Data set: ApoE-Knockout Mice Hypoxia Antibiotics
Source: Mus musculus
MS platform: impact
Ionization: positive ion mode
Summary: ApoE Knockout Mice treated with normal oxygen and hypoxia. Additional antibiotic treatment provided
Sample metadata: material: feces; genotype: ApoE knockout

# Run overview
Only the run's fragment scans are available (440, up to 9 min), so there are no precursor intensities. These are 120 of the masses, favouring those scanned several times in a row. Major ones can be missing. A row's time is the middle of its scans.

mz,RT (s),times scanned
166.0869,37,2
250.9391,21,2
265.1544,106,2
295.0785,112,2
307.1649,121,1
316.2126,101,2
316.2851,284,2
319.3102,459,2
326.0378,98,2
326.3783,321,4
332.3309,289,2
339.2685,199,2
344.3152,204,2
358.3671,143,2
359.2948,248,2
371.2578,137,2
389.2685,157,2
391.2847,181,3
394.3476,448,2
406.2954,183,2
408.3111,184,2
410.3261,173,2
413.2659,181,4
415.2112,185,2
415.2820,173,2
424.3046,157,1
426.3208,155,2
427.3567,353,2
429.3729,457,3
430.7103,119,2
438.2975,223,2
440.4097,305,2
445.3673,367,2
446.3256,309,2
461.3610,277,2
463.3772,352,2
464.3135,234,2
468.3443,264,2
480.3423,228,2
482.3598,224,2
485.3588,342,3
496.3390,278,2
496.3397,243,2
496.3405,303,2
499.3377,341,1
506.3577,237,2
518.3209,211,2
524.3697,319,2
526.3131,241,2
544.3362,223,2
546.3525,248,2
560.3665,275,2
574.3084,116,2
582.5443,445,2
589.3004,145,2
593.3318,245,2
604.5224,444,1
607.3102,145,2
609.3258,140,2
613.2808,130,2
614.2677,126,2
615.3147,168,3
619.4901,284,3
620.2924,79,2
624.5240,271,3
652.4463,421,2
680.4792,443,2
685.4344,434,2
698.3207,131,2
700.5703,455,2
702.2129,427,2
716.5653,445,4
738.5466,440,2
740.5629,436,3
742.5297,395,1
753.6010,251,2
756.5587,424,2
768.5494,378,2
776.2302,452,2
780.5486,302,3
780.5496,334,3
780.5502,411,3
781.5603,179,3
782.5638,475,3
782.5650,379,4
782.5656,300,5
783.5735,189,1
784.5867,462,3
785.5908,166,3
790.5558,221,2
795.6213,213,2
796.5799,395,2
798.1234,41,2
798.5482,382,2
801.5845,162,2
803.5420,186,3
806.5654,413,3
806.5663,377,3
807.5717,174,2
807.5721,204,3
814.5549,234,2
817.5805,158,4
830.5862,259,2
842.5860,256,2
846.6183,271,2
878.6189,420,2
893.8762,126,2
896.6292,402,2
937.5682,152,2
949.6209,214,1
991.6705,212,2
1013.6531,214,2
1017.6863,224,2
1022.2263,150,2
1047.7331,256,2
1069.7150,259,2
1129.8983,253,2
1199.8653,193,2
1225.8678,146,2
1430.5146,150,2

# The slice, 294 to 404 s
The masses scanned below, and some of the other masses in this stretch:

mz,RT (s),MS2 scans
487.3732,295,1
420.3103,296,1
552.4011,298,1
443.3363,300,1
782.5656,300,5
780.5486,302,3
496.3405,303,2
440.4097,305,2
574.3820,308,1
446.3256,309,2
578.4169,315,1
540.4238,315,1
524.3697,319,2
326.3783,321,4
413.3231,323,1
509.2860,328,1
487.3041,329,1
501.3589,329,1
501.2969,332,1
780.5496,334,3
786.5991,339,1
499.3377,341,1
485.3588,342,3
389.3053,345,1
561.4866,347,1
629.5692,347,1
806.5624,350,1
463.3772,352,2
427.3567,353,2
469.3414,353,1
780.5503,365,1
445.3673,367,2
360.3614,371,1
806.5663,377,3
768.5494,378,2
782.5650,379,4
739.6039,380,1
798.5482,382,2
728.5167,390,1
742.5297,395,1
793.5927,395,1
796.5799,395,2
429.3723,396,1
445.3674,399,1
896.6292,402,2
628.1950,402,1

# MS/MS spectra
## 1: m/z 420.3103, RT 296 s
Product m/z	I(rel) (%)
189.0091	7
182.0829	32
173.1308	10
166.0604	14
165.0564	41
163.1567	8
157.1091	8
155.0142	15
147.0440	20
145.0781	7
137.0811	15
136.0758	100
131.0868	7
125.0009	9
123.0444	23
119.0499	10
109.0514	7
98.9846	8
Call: C25H41NO4, [M+H]+: Tyr-C16:0 or an isomer (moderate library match). CCCCCCCCCCCCCCCC(=O)NC(Cc1ccc(O)cc1)C(=O)O Chain isomers are possible.

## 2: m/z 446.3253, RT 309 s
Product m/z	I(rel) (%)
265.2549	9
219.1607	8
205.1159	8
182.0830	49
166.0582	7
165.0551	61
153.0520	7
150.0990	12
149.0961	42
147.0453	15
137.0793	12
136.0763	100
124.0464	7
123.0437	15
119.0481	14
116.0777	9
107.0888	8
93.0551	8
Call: Level 3: C27H43NO4 | [M+H]+ | FA 18:1 amide of tyrosine or isomer.

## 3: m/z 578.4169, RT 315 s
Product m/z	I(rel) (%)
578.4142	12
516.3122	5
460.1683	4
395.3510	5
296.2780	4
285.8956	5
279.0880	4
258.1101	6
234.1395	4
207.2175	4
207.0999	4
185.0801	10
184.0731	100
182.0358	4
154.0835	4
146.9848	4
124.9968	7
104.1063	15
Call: Likely the lipid LPC 22:1 (C30H60NO7P, [M+H]+).

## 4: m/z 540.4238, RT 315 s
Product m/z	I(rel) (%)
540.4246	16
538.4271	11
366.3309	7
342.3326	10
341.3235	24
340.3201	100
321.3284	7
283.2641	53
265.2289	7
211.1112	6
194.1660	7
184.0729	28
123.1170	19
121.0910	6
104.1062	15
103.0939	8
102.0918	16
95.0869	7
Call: Ion formula probably C31H58NO6+. This scan alone may not settle the call.

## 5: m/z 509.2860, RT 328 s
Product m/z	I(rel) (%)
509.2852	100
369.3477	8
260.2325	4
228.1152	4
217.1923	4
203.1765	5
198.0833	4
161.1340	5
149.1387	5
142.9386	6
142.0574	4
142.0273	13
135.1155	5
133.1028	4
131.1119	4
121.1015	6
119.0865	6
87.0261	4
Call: Ion formula probably C29H42NaO6+. This scan alone may not settle the call.

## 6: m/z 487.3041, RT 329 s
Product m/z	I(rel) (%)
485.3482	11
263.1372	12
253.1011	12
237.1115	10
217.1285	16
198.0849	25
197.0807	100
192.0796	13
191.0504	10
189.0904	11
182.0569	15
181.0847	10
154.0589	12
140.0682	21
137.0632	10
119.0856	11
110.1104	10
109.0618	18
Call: Ion formula probably C29H43O6+.

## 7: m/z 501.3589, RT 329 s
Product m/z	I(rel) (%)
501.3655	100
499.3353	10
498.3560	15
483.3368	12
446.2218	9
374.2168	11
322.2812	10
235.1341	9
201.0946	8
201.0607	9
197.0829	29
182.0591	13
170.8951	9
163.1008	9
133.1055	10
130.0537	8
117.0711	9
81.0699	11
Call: By mass alone: 117.0711 C9H9+, 81.0699 C6H9+.

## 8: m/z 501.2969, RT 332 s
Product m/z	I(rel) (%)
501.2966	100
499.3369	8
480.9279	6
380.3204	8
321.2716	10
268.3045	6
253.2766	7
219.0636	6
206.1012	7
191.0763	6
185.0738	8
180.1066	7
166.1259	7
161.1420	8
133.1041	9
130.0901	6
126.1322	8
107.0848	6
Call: Ion formula probably C24H47NaO7P+. Another ion of the same compound would help confirm this.

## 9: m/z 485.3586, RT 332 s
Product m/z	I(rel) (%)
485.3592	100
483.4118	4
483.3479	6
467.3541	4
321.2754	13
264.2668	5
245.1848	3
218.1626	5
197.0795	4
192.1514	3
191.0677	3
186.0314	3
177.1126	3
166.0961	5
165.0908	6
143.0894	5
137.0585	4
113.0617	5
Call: Ion formula probably C29H50NaO4+. Another ion of the same compound would help confirm this.

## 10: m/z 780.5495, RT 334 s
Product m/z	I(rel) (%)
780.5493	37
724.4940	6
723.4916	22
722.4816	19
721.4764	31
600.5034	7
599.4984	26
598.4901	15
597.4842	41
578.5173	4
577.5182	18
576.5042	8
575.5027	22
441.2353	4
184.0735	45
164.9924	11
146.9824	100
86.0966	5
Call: Precursor loses C3H9N to 721.4764. A weak lead: PC 34:2, C42H80NO8P, [M+Na]+.

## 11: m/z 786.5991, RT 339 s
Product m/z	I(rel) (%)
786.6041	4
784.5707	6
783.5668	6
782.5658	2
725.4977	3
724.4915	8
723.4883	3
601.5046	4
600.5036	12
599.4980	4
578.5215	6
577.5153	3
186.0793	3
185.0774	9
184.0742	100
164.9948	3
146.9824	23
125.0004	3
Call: Ion formula C44H85NO8P+; adduct and structure open.

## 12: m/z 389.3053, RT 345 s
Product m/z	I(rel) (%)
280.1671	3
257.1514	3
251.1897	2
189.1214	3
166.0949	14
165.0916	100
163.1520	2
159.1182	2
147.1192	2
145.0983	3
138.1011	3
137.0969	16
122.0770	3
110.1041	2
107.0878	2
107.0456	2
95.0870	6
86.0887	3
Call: Likely formula C25H40O3 ([M+H]+, ion C25H41O3+). Class: Benzopyrans. This scan alone may not settle the call.
Structure candidates for C25H40O3 [M+H]+, most likely first:
36% CC(=O)C(C)CCCC(C)CCCC1(C)CCc2c(C)c(O)c(C)c(C)c2O1
4% CCCCCCCCCCC1(C)CCc2c(C)c(OC(C)=O)c(C)c(C)c2O1
60% not listed

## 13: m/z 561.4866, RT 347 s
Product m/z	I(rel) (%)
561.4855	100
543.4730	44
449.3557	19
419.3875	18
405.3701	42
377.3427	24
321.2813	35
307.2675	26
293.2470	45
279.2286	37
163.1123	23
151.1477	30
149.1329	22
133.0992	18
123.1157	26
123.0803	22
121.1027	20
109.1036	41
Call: Ion formula C36H65O4+; adduct and structure open.

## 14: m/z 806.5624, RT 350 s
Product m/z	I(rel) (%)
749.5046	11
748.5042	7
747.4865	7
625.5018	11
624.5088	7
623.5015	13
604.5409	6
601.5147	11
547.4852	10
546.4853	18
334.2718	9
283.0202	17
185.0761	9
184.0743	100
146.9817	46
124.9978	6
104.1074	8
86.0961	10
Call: Likely formula C46H80NO8P ([M+H]+, ion C46H81NO8P+).

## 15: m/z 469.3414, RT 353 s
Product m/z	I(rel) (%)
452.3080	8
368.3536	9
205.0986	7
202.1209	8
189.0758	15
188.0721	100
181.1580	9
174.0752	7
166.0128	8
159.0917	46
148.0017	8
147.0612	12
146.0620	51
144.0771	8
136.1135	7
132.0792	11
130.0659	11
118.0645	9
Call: Likely formula C29H44N2O3 ([M+H]+, ion C29H45N2O3+). Class: Carboxylic acids and derivatives.

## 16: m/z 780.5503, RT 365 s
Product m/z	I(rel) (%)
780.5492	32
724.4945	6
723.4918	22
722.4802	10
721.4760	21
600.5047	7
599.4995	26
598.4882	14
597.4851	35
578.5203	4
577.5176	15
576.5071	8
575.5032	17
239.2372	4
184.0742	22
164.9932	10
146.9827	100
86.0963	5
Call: Precursor loses C3H9N to 721.4760. A weak lead: PC 34:2, C42H80NO8P, [M+Na]+.

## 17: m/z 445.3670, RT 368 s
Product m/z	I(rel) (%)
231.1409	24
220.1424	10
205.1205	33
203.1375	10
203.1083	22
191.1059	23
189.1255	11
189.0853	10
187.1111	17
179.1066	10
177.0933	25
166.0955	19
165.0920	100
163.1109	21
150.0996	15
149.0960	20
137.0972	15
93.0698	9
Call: Ion formula C29H49O3+; adduct and structure open. This scan alone may not settle the call.

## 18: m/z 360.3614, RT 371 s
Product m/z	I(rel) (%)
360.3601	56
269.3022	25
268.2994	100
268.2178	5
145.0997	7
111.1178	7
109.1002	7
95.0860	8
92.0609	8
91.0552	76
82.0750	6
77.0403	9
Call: [M]+ of C25H46N; a weak lead is Cetalkonium, CCCCCCCCCCCCCCCC[N+](C)(C)Cc1ccccc1 or something close to it. Class: Benzene and substituted derivatives.

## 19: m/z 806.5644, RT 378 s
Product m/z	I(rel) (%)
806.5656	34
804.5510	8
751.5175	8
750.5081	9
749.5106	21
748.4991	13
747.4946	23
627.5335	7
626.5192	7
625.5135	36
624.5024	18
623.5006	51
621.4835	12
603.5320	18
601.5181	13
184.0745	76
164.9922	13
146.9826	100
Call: Precursor loses C3H9N to 747.4946. Ion formula C46H81NO8P+; adduct and structure open.

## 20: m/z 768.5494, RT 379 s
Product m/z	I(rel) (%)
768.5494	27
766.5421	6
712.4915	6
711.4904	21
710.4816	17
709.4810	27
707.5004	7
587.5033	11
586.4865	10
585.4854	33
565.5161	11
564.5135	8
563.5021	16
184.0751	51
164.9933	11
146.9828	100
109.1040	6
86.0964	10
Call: Precursor loses C3H9N to 709.4810. Ion formula probably C43H79NO8P+.

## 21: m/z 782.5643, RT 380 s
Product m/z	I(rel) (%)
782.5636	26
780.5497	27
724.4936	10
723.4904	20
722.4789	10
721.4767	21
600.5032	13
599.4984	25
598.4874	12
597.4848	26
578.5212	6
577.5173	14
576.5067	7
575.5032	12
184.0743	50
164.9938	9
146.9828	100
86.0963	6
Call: Precursor loses C3H9N to 723.4904. Likely the lipid PC 34:1 (C42H82NO8P, [M+Na]+).

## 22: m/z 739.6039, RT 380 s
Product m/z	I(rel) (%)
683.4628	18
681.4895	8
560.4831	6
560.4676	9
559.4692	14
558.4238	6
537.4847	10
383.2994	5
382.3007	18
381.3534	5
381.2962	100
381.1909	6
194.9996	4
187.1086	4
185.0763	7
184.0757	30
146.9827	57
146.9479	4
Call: Ion formula probably C43H84N2O5P+. This scan alone may not settle the call.

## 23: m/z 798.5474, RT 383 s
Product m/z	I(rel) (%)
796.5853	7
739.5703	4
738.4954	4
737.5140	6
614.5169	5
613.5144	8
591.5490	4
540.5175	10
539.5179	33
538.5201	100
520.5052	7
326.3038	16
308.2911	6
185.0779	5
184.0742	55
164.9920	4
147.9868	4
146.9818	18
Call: Likely the lipid PI-Cer 34:0;O3 (C40H80NO12P, [M+H]+).

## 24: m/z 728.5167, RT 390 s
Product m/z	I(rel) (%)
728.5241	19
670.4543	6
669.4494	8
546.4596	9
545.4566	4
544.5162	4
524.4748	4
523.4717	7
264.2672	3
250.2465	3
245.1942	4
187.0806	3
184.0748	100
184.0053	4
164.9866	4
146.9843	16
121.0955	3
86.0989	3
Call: Ion formula probably C40H75NO8P+.

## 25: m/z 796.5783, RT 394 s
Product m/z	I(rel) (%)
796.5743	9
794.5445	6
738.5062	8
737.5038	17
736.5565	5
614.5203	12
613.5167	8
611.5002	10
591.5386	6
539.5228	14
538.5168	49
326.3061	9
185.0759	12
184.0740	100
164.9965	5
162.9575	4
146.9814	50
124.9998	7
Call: Precursor loses C3H9N to 737.5038. Ion formula probably C45H83NO8P+.

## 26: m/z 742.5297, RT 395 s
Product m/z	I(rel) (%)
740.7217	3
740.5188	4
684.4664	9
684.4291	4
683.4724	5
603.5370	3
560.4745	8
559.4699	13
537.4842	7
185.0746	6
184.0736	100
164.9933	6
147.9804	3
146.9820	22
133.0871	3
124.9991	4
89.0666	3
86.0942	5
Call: Ion formula probably C39H78NNaO8P+.

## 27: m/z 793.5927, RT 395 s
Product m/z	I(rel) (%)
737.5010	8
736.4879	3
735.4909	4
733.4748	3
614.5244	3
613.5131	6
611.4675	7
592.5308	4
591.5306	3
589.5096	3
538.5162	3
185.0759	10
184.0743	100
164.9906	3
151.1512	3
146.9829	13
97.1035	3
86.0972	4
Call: A weak lead: PC 38:4, C46H84NO8P, [M+H-H2O]+. What was isolated is the M+1 isotope of that ion.

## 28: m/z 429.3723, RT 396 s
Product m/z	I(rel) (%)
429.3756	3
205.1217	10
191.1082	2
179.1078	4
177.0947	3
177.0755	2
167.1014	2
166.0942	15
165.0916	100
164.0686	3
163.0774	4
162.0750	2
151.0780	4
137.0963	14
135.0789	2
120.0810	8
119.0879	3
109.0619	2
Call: Ion formula C29H49O2+; adduct and structure open. This scan alone may not settle the call.

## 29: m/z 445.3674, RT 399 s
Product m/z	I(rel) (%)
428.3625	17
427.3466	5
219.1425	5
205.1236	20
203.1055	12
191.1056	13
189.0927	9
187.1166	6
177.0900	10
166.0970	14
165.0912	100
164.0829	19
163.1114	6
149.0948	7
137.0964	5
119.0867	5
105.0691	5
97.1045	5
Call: Ion formula probably C29H49O3+.
Structure candidates for C29H48O3 [M+H]+, most likely first:
7% Cc1c(C)c2c(c(C)c1O)CC(=O)C(C)(CCCC(C)CCCC(C)CCCC(C)C)O2
6% Cc1c(C)c2c(c(C)c1O)CCC(C)(CCCC(C)CCCC(C)CCCC1(C)CO1)O2 (in silico)
5% Cc1c(C)c2c(c(C)c1O)CCC(C)(CCCC(C)CCCC(C)CCCC(C)C=O)O2 (in silico)
82% not listed

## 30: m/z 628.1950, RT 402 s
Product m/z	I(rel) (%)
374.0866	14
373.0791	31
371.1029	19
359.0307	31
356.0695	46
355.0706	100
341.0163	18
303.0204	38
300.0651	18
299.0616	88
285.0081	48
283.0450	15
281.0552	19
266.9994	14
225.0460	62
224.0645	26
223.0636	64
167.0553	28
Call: Reads as siloxane background ion.

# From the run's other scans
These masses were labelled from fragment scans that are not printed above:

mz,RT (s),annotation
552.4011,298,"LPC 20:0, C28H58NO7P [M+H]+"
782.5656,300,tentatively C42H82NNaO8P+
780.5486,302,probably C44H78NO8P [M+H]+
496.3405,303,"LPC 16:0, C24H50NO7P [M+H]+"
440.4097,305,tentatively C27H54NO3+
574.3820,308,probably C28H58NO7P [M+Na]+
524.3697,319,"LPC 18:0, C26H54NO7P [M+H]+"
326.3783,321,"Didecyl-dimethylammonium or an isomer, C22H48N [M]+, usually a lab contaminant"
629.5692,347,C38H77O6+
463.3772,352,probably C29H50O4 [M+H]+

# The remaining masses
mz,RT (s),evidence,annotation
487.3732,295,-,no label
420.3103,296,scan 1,"tentatively Tyr-C16:0 or an isomer, C25H41NO4 [M+H]+"
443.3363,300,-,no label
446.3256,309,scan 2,"tentatively FA 18:1 amide of tyrosine or an isomer, C27H43NO4 [M+H]+"
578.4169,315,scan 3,"likely LPC 22:1, C30H60NO7P [M+H]+"
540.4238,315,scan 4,tentatively C31H58NO6+
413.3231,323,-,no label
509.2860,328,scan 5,tentatively C29H42NaO6+
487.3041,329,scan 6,tentatively C29H43O6+
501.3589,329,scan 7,no label
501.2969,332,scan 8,tentatively C24H47NaO7P+
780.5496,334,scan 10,"tentatively PC 34:2, C42H80NO8P [M+Na]+"
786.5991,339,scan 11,C44H85NO8P+
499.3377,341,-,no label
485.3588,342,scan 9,tentatively C29H50NaO4+
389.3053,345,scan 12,probably C25H40O3 [M+H]+
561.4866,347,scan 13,C36H65O4+
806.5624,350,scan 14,probably C46H80NO8P [M+H]+
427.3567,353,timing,probably [M+H-2H2O]+ of the molecule that gives 463.3772 (C29H50O4)
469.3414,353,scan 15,probably C29H44N2O3 [M+H]+
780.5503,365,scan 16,"tentatively PC 34:2, C42H80NO8P [M+Na]+"
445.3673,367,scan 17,probably C29H49O3+
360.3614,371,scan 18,"tentatively Cetalkonium or an isomer, C25H46N [M]+, usually a lab contaminant"
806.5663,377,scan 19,C46H81NO8P+
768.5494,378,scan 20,tentatively C43H79NO8P+
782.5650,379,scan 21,"likely PC 34:1, C42H82NO8P [M+Na]+"
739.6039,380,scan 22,tentatively C43H84N2O5P+
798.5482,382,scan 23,"likely PI-Cer 34:0;O3, C40H80NO12P [M+H]+"
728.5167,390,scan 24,tentatively C40H75NO8P+
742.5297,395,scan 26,tentatively C39H78NNaO8P+
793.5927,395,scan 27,perhaps an isotope peak of C46H83NO7P+
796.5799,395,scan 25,tentatively C45H83NO8P+
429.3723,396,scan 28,probably C29H49O2+
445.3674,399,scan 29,tentatively C29H49O3+
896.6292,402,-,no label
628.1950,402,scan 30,probably a siloxane background ion

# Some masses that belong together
- At 352 s, 2 masses probably come from one molecule, C29H50O4: 463.3772 [M+H]+ and 427.3567 [M+H-2H2O]+.